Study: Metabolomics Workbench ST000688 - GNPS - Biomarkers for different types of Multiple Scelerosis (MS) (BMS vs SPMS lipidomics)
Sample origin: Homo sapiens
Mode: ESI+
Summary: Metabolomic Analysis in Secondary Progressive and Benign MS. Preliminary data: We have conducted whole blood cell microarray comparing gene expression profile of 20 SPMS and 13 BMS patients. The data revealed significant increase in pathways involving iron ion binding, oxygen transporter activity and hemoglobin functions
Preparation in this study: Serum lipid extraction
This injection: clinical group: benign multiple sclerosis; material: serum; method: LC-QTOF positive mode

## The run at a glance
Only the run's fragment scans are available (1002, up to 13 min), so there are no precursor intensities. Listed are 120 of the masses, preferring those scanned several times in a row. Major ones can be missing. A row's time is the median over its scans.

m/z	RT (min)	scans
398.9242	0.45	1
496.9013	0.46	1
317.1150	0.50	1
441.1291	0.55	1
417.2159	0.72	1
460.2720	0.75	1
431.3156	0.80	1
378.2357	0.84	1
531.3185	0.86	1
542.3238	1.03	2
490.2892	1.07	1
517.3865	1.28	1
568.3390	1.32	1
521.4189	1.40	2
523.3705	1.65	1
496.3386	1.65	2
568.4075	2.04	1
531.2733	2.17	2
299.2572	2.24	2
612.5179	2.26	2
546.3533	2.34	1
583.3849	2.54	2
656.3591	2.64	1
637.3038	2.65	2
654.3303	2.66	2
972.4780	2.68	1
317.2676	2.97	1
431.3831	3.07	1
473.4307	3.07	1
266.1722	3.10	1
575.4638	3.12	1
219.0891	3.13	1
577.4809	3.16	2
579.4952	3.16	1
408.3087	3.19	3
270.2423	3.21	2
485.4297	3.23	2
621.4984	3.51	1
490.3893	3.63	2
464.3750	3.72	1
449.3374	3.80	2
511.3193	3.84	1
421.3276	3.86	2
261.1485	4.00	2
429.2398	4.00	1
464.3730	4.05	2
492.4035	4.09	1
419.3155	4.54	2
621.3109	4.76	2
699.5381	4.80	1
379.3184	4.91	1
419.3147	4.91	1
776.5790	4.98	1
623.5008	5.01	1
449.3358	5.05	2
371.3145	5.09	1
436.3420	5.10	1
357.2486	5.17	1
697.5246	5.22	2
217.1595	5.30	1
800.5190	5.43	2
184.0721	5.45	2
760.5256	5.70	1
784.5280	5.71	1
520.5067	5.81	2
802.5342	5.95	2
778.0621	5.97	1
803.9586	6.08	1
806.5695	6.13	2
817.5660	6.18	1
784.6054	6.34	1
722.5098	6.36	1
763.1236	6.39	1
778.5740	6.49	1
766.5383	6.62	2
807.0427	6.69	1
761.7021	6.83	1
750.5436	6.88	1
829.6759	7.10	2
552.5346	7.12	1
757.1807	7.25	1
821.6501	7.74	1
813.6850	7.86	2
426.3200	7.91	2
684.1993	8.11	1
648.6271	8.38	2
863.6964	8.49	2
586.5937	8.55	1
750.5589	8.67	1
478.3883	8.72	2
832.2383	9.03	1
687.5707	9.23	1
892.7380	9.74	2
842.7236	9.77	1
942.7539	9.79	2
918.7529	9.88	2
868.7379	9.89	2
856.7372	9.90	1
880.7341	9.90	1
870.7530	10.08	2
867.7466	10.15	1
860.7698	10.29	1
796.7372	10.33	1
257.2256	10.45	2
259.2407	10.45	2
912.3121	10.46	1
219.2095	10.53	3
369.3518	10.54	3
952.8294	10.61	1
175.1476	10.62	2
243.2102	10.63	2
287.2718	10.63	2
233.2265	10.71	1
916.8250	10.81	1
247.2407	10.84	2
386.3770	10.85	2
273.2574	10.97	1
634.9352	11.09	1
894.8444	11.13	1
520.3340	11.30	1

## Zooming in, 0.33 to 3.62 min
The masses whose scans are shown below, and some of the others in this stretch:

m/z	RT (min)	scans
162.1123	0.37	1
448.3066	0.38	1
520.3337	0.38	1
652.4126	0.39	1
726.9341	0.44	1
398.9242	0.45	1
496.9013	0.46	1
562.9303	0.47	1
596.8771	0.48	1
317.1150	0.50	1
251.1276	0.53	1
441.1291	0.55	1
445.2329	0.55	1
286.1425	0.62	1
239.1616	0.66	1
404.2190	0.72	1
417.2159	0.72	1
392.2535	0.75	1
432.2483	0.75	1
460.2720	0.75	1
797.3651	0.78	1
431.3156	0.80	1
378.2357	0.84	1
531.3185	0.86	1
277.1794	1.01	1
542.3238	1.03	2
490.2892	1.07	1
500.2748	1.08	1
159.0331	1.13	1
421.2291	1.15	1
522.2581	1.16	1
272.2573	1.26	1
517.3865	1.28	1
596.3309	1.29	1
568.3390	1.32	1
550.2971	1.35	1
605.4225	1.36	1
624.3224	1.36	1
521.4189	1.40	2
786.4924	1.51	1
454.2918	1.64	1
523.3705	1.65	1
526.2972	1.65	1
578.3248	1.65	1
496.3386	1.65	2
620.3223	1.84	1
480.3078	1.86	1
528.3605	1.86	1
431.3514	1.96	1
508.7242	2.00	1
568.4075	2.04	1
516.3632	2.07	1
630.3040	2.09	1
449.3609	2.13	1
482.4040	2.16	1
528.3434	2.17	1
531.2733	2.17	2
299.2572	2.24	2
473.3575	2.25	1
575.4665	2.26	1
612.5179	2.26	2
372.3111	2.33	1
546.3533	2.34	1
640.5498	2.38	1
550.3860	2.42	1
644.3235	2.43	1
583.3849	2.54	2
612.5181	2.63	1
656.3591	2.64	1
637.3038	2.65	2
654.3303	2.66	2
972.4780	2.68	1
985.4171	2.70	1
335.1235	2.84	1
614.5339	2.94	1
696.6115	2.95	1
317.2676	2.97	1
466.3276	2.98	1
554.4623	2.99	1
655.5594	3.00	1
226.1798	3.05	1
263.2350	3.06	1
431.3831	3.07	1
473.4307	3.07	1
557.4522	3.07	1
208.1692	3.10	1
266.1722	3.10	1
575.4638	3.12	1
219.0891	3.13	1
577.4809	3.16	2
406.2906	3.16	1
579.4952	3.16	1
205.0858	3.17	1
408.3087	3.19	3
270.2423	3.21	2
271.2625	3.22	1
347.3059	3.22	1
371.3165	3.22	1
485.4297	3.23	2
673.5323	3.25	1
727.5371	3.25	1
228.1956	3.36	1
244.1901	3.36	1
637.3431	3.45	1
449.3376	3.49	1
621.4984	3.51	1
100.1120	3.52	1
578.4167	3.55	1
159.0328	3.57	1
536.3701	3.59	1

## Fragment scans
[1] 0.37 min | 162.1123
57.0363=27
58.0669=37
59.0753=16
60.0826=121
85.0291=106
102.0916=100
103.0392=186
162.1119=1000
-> Ion formula C7H16NO3+; adduct and structure open.
Fragment ions: 162.1119: C7H16NO3+ precursor | 103.0392: C4H7O3+ loss of C3H9N | 102.0916: C5H12NO+ loss of C2H4O2 | 85.0291: C4H5O2+

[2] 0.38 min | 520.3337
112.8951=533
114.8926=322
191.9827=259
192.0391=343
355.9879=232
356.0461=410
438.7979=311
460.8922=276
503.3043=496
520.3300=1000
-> Best ion formula, uncertain: C22H50NO12+. The call may need more than this one scan. Some main peaks are unassigned, so the spectrum may be mixed.

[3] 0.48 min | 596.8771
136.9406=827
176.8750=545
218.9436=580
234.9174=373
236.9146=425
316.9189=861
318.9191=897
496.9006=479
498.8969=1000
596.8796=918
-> Reads as inorganic or metal-containing ion.

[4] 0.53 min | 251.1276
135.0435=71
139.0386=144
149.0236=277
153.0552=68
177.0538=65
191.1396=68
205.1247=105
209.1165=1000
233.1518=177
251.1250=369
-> C14H19O4+; most likely C14H18O4 as [M+H]+. No structure assigned.
Fragment ions: 251.1250: C14H19O4+ precursor | 209.1165: C12H17O3+ loss of C2H2O | 177.0538: C10H9O3+ loss of C4H10O | 153.0552: C8H9O3+ loss of C6H10O | 149.0236: C8H5O3+ loss of C6H14O | 139.0386: C7H7O3+ loss of C7H12O | 135.0435: C8H7O2+ loss of C6H12O2

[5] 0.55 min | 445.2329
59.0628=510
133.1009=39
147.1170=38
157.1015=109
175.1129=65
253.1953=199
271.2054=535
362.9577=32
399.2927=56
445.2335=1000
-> Ion formula C24H33N2O6+; adduct and structure open. Another ion of the same compound would help confirm this.
Fragment ions: 445.2335: C24H33N2O6+ precursor | 271.2054: C19H27O+ loss of C5H6N2O5 | 253.1953: C19H25+ loss of C5H8N2O6 | 157.1015: C12H13+ | 147.1170: C11H15+ | 133.1009: C10H13+

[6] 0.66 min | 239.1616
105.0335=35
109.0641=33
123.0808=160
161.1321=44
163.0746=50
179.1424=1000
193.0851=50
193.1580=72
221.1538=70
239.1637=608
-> No confident formula. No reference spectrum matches.

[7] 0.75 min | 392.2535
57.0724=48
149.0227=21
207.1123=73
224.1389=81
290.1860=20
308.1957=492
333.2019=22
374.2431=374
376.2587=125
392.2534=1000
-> C21H34N3O4+; most likely C21H33N3O4 as [M+H]+. No structure assigned.
Ranked candidates for C21H33N3O4 [M+H]+: CC(C)(C)C(=O)Nc1cc(NC(=O)C(C)(C)C)c(O)c(NC(=O)C(C)(C)C)c1 (in silico): 4% | CC(C)CC(=O)Nc1cc(NC(=O)CC(C)C)c(O)c(NC(=O)CC(C)C)c1 (in silico): 4% | CCCCC(=O)Nc1cc(NC(=O)CCCC)c(O)c(NC(=O)CCCC)c1 (in silico): 3% | other: 89%
Fragment ions: 392.2534: C21H34N3O4+ precursor | 374.2431: C21H32N3O3+ loss of H2O | 308.1957: C16H26N3O3+ loss of C5H8O | 290.1860: C16H24N3O2+ loss of C5H10O2 | 224.1389: C11H18N3O2+ loss of C10H16O2 | 207.1123: C11H15N2O2+ loss of C10H19NO2 | 149.0227: C8H5O3+

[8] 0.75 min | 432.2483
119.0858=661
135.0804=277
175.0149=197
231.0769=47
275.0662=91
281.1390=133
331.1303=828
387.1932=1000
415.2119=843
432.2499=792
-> By mass alone: 119.0858 C9H11+. Formula candidates: C23H34N3O5+ 0.15. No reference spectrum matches.

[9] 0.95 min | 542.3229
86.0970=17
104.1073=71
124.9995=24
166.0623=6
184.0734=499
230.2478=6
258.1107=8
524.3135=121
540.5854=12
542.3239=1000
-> [M+H]+ of LPC 20:5, C28H48NO7P (rule-based lipid annotation).
Fragment ions: 542.3239: C28H49NO7P+ precursor | 524.3135: C28H47NO6P+ loss of H2O | 184.0734: C5H15NO4P+ | 124.9995: C2H6O4P+ | 104.1073: C5H14NO+

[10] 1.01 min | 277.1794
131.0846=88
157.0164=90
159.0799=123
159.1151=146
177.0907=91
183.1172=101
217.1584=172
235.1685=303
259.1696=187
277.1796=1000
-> Ion formula C17H25O3+; adduct and structure open.
Fragment ions: 277.1796: C17H25O3+ precursor | 259.1696: C17H23O2+ loss of H2O | 235.1685: C15H23O2+ loss of C2H2O | 217.1584: C15H21O+ loss of C2H4O2 | 183.1172: C14H15+ | 177.0907: C11H13O2+ loss of C6H12O | 159.0799: C11H11O+ loss of C6H14O2 | 131.0846: C10H11+ loss of C7H14O3

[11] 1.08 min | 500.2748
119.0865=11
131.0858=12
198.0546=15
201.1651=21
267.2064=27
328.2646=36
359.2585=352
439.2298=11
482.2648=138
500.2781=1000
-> Level 3: LPE 20:5 | C25H42NO7P | [M+H]+.
Fragment ions: 500.2781: C25H43NO7P+ precursor | 482.2648: C25H41NO6P+ loss of H2O | 359.2585: C23H35O3+ loss of C2H8NO4P | 328.2646: C22H34NO+ loss of C3H9O6P | 198.0546: C12H8NO2+

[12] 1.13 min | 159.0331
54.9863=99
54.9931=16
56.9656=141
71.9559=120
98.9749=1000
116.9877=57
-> Reads as inorganic or metal-containing ion.

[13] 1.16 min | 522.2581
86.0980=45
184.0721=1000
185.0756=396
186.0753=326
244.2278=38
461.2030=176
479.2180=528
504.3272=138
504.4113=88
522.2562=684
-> Elutes with scan 11, and the two masses fit one molecule, C25H42NO7P, as [M+H]+ there and [M+Na]+ here. The ion is then C25H42NNaO7P+.
Fragment ions: 522.2562: C25H42NNaO7P+ precursor | 479.2180: C23H37NaO7P+ loss of C2H5N

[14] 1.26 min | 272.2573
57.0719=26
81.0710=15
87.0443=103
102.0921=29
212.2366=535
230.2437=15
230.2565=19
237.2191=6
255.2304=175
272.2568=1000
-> C16H34NO2+; most likely C16H33NO2 as [M+H]+. No structure assigned.
Ranked candidates for C16H33NO2 [M+H]+: CCCCCCCCCCCCNCCOC(C)=O (in silico): 13% | other: 87%
Fragment ions: 272.2568: C16H34NO2+ precursor | 255.2304: C16H31O2+ loss of NH3 | 212.2366: C14H30N+ loss of C2H4O2 | 102.0921: C5H12NO+ loss of C11H22O | 87.0443: C4H7O2+ loss of C12H27N

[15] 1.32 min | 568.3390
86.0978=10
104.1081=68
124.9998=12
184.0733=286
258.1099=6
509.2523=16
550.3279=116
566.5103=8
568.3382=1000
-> Fragments are those of a lysophosphatidylcholine. Mass fits LPC 22:6, C30H50NO7P, as [M+H]+.
Fragment ions: 568.3382: C30H51NO7P+ precursor | 550.3279: C30H49NO6P+ loss of H2O | 184.0733: C5H15NO4P+ | 124.9998: C2H6O4P+

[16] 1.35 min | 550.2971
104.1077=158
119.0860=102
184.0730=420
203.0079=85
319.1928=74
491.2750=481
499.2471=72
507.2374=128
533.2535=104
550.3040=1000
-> By mass alone: 119.0860 C9H11+, 104.1077 C5H14NO+. Often a marker: 104.1077 (choline); isomers are possible. No confident formula. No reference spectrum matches.

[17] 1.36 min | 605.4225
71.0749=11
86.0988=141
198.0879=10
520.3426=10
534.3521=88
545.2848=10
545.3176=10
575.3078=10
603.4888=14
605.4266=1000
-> Best ion formula, uncertain: C30H62NaO10+. Another ion of the same compound would help confirm this.

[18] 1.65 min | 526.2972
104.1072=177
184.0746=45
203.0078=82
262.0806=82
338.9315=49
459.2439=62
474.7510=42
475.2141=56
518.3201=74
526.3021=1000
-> By mass alone: 104.1072 C5H14NO+. Often a marker: 104.1072 (choline); isomers are possible. No confident formula. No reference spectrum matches.

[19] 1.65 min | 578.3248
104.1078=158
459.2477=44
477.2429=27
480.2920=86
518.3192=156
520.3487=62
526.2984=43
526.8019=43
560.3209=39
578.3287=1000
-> By mass alone: 104.1078 C5H14NO+. Often a marker: 104.1078 (choline); isomers are possible. No confident formula. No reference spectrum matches.

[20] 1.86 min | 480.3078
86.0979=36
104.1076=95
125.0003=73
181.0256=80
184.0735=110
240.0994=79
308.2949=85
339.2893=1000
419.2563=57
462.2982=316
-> Ion formula C23H47NO7P+; adduct and structure open. Class: Glycerophospholipids.
Fragment ions: 462.2982: C23H45NO6P+ loss of H2O | 419.2563: C21H40O6P+ loss of C2H7NO | 339.2893: C21H39O3+ loss of C2H8NO4P | 308.2949: C20H38NO+ loss of C3H9O6P | 240.0994: C8H19NO5P+ | 184.0735: C5H15NO4P+ | 181.0256: C5H10O5P+ | 125.0003: C2H6O4P+ | 104.1076: C5H14NO+

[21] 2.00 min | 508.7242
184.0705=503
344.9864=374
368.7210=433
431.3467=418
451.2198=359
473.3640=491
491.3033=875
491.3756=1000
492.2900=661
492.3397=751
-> No confident formula. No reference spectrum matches.

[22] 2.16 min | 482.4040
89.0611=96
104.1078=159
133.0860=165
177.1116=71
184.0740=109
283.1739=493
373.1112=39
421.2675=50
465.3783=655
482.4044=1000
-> Ion formula C25H56NO7+; adduct and structure open.
Fragment ions: 482.4044: C25H56NO7+ precursor | 465.3783: C25H53O7+ loss of NH3 | 283.1739: C12H27O7+ loss of C13H29N

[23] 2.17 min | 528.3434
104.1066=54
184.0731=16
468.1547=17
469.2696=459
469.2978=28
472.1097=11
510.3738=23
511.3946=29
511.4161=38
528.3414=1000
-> C26H52NNaO6P+; most likely C26H52NO6P as [M+Na]+. No structure assigned. Class: Glycerophospholipids.
Fragment ions: 528.3414: C26H52NNaO6P+ precursor | 469.2696: C23H43NaO6P+ loss of C3H9N | 104.1066: C5H14NO+

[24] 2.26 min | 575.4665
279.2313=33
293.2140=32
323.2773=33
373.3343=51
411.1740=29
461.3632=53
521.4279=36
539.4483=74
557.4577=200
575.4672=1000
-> Ion formula C36H63O5+; adduct and structure open.
Fragment ions: 575.4672: C36H63O5+ precursor | 557.4577: C36H61O4+ loss of H2O | 539.4483: C36H59O3+ loss of 2 H2O | 461.3632: C29H49O4+ loss of C7H14O | 279.2313: C18H31O2+

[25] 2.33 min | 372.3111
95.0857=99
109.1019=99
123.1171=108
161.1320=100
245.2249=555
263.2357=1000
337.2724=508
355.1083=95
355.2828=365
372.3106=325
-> Ion formula C21H42NO4+; adduct and structure open. Class: Fatty Acyls.
Fragment ions: 372.3106: C21H42NO4+ precursor | 355.2828: C21H39O4+ loss of NH3 | 337.2724: C21H37O3+ loss of H2O + NH3 | 263.2357: C18H31O+ | 245.2249: C18H29+ | 161.1320: C12H17+ | 123.1171: C9H15+ | 109.1019: C8H13+ | 95.0857: C7H11+

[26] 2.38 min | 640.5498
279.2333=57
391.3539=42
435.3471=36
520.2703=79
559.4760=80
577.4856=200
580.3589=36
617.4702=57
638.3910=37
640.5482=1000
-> Best ion formula, uncertain: C38H74NO6+.

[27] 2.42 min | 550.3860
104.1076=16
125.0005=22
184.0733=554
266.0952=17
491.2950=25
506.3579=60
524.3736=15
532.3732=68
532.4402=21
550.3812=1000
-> LPC 20:1, C28H56NO7P, [M+H]+; lysophosphatidylcholine by its class-specific fragments.
Fragment ions: 550.3812: C28H57NO7P+ precursor | 532.3732: C28H55NO6P+ loss of H2O | 506.3579: C26H53NO6P+ loss of C2H4O | 184.0733: C5H15NO4P+

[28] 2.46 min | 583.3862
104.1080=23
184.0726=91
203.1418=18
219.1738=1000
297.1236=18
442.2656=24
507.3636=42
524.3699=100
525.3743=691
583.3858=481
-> Best ion formula, uncertain: C33H51N4O5+.
Ranked candidates for C33H47N3O5 [M+NH4]+: CC(C)(C)c1cc(Cn2c(=O)[nH]c(=O)n(Cc3cc(C(C)(C)C)c(O)c(C(C)(C)C)c3)c2=O)cc(C(C)(C)C)c1O: 46% | other: 54%
Fragment ions: 583.3858: C33H51N4O5+ precursor | 219.1738: C15H23O+

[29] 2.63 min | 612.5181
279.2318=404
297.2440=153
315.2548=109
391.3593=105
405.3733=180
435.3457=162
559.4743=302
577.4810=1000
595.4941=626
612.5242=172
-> C36H70NO6+; most likely C36H66O6 as [M+NH4]+. No structure assigned.
Fragment ions: 612.5242: C36H70NO6+ precursor | 595.4941: C36H67O6+ loss of NH3 | 577.4810: C36H65O5+ loss of H2O + NH3 | 559.4743: C36H63O4+ loss of 2 H2O + NH3 | 405.3733: C27H49O2+ | 391.3593: C26H47O2+ | 297.2440: C18H33O3+ | 279.2318: C18H31O2+

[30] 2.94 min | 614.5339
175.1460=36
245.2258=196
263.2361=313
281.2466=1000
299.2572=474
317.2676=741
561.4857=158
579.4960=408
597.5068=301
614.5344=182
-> C36H72NO6+; most likely C36H68O6 as [M+NH4]+. No structure assigned.
Fragment ions: 614.5344: C36H72NO6+ precursor | 597.5068: C36H69O6+ loss of NH3 | 579.4960: C36H67O5+ loss of H2O + NH3 | 561.4857: C36H65O4+ loss of 2 H2O + NH3 | 317.2676: C18H37O4+ | 299.2572: C18H35O3+ | 281.2466: C18H33O2+ | 263.2361: C18H31O+ | 245.2258: C18H29+

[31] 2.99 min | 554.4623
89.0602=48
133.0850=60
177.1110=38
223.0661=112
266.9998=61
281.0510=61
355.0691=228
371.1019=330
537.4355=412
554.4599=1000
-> Losses from the precursor: NH3 to 537.4355. By mass alone: 89.0602 C4H9O2+. No confident formula. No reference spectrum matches.

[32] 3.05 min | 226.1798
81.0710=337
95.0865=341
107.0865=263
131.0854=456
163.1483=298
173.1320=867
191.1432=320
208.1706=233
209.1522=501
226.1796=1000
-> Ion formula C13H24NO2+; adduct and structure open.
Fragment ions: 226.1796: C13H24NO2+ precursor | 209.1522: C13H21O2+ loss of NH3 | 208.1706: C13H22NO+ loss of H2O | 191.1432: C13H19O+ loss of H2O + NH3 | 173.1320: C13H17+ loss of 2 H2O + NH3 | 163.1483: C12H19+ loss of CH5NO2 | 131.0854: C10H11+ | 107.0865: C8H11+ loss of C5H13NO2 | 95.0865: C7H11+ loss of C6H13NO2

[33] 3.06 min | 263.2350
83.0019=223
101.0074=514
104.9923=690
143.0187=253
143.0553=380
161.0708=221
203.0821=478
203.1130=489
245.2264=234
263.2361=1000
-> Ion formula C18H31O+; adduct and structure open. A better scan would help confirm this. Some main peaks are unassigned, so the spectrum may be mixed.

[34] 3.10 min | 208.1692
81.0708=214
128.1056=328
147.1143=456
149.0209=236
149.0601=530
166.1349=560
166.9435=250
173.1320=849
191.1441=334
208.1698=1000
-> Ion formula C13H22NO+; adduct and structure open.
Fragment ions: 208.1698: C13H22NO+ precursor | 191.1441: C13H19O+ loss of NH3 | 173.1320: C13H17+ loss of H2O + NH3 | 81.0708: C6H9+ loss of C7H13NO

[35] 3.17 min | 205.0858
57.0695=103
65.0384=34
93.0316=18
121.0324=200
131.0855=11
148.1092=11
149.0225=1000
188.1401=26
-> Ion formula C12H13O3+; adduct and structure open. Class: Benzene and substituted derivatives.
Fragment ions: 149.0225: C8H5O3+ loss of C4H8 | 57.0695: C4H9+ loss of C8H4O3

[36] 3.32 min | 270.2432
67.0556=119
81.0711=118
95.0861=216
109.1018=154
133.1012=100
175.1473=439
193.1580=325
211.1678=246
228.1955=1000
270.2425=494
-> Ion formula C16H32NO2+; adduct and structure open.
Fragment ions: 270.2425: C16H32NO2+ precursor | 228.1955: C13H26NO2+ loss of C3H6 | 211.1678: C13H23O2+ loss of C3H9N | 193.1580: C13H21O+ | 175.1473: C13H19+ | 133.1012: C10H13+ | 109.1018: C8H13+ loss of C8H19NO2 | 95.0861: C7H11+ loss of C9H21NO2

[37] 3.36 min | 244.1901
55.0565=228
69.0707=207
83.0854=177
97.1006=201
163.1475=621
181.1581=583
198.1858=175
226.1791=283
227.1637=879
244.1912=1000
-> Ion formula C13H26NO3+; adduct and structure open.
Ranked candidates for C13H25NO3 [M+H]+: 13-amino-13-oxotridecanoic acid, NC(=O)CCCCCCCCCCCC(=O)O (in silico): 11% | other: 89%
Fragment ions: 244.1912: C13H26NO3+ precursor | 227.1637: C13H23O3+ loss of NH3 | 226.1791: C13H24NO2+ loss of H2O | 198.1858: C12H24NO+ loss of CH2O2 | 181.1581: C12H21O+ loss of CH5NO2 | 163.1475: C12H19+ | 97.1006: C7H13+ loss of C6H13NO3 | 83.0854: C6H11+ loss of C7H15NO3 | 69.0707: C5H9+ loss of C8H17NO3

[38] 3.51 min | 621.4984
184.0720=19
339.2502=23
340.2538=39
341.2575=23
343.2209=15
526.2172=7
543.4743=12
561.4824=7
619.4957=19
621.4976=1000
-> Fragments are those of a sphingomyelin. Mass fits SM 28:0;O2, C33H69N2O6P, as [M+H]+.

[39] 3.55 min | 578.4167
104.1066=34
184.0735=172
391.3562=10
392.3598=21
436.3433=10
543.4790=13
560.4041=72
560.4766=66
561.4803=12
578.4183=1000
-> Fragments are those of a lysophosphatidylcholine. Mass fits LPC 22:1, C30H60NO7P, as [M+H]+.
Fragment ions: 578.4183: C30H61NO7P+ precursor | 560.4041: C30H59NO6P+ loss of H2O | 391.3562: C26H47O2+ | 184.0735: C5H15NO4P+ | 104.1066: C5H14NO+

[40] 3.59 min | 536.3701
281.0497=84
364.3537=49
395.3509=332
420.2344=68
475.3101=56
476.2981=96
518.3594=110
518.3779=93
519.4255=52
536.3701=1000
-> Fragments are those of a lysophosphatidylethanolamine. Mass fits LPE 22:1, C27H54NO7P, as [M+H]+.
Fragment ions: 536.3701: C27H55NO7P+ precursor | 518.3594: C27H53NO6P+ loss of H2O | 395.3509: C25H47O3+ loss of C2H8NO4P

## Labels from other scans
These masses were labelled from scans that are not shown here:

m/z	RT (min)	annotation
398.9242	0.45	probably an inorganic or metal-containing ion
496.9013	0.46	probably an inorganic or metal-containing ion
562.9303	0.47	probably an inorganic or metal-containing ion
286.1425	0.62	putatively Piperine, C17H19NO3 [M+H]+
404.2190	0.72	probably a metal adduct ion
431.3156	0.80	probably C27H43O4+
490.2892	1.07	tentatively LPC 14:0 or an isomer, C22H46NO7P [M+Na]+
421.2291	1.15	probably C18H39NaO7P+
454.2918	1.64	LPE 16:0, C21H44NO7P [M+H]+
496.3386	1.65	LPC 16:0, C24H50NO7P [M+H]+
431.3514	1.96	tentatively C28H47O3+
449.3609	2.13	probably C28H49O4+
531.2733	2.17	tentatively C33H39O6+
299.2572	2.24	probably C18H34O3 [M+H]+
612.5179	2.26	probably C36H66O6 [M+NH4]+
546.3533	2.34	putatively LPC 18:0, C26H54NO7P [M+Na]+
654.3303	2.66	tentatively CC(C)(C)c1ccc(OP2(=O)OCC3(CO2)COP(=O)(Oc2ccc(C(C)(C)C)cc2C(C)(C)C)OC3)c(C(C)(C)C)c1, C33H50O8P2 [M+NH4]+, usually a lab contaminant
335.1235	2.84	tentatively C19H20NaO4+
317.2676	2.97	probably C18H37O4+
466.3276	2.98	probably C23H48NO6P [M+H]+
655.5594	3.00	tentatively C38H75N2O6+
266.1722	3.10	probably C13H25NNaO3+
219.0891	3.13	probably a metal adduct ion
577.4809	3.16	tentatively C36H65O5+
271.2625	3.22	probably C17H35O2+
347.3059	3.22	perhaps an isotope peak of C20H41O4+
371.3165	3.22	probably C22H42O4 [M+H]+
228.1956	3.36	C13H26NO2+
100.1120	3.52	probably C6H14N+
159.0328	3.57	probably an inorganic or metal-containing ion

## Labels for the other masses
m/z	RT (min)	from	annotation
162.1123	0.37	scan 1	C7H16NO3+
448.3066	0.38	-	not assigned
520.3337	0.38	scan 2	tentatively C22H50NO12+ (the spectrum may be mixed), in a PEG-type series, so probably a contaminant
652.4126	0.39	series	likely an ethoxylated polymer, one of a series 44.026 Da apart in neutral mass
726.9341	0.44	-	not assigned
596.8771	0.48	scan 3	probably an inorganic or metal-containing ion
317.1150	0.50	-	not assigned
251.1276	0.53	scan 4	probably C14H18O4 [M+H]+
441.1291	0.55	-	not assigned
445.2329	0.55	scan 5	probably C24H33N2O6+
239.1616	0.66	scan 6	not assigned
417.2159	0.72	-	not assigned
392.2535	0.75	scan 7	probably C21H33N3O4 [M+H]+
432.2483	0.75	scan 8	not assigned
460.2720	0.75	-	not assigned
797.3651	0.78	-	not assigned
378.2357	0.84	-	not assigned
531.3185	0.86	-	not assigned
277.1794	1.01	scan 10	C17H25O3+
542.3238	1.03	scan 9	LPC 20:5, C28H48NO7P [M+H]+
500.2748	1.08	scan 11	LPE 20:5, C25H42NO7P [M+H]+
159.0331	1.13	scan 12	probably an inorganic or metal-containing ion
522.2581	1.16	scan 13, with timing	probably [M+Na]+ of the molecule that gives 500.2748 (LPE 20:5)
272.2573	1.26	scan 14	probably C16H33NO2 [M+H]+
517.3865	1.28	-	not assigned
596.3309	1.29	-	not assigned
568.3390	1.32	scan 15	LPC 22:6, C30H50NO7P [M+H]+
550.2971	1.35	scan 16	not assigned
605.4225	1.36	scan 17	tentatively C30H62NaO10+
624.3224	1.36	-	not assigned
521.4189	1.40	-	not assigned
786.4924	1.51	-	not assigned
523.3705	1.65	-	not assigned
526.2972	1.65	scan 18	not assigned
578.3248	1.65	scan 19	not assigned
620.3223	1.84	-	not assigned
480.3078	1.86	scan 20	C23H47NO7P+
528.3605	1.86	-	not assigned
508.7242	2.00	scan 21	not assigned
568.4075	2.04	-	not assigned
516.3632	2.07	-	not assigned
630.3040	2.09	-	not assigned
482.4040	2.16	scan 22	C25H56NO7+
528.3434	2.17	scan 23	probably C26H52NO6P [M+Na]+
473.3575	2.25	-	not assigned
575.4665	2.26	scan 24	C36H63O5+
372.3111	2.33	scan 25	C21H42NO4+
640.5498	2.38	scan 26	tentatively C38H74NO6+
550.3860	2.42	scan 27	LPC 20:1, C28H56NO7P [M+H]+
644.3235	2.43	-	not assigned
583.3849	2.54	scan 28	tentatively C33H51N4O5+
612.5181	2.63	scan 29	probably C36H66O6 [M+NH4]+
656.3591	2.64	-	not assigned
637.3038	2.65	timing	probably [M+H]+ of the molecule that gives 654.3303 (C33H50O8P2), usually a lab contaminant
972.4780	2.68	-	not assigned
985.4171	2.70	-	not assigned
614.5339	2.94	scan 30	probably C36H68O6 [M+NH4]+
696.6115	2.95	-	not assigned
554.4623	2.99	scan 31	not assigned
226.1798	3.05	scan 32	C13H24NO2+
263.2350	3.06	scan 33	probably C18H31O+ (the spectrum may be mixed)
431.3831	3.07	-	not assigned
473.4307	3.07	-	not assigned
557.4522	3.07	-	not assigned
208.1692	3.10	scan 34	C13H22NO+
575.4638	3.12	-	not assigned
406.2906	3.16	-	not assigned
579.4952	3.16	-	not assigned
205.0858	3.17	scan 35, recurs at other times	C12H13O3+ (perhaps background, or a peak's tail)
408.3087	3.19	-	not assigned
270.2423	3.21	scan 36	C16H32NO2+
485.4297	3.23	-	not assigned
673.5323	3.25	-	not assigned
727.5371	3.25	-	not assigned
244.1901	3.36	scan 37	C13H26NO3+
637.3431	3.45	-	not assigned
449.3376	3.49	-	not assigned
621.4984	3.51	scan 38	SM 28:0;O2, C33H69N2O6P [M+H]+
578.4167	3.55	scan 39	LPC 22:1, C30H60NO7P [M+H]+
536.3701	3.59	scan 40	LPE 22:1, C27H54NO7P [M+H]+

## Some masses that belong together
- At 1.08 min, 2 masses probably come from one molecule, LPE 20:5 (C25H42NO7P): 500.2748 [M+H]+ and 522.2581 [M+Na]+.
- At 2.66 min, 2 masses probably come from one molecule, tentatively CC(C)(C)c1ccc(OP2(=O)OCC3(CO2)COP(=O)(Oc2ccc(C(C)(C)C)cc2C(C)(C)C)OC3)c(C(C)(C)C)c1 (C33H50O8P2), usually a lab contaminant: 654.3303 [M+NH4]+ and 637.3038 [M+H]+.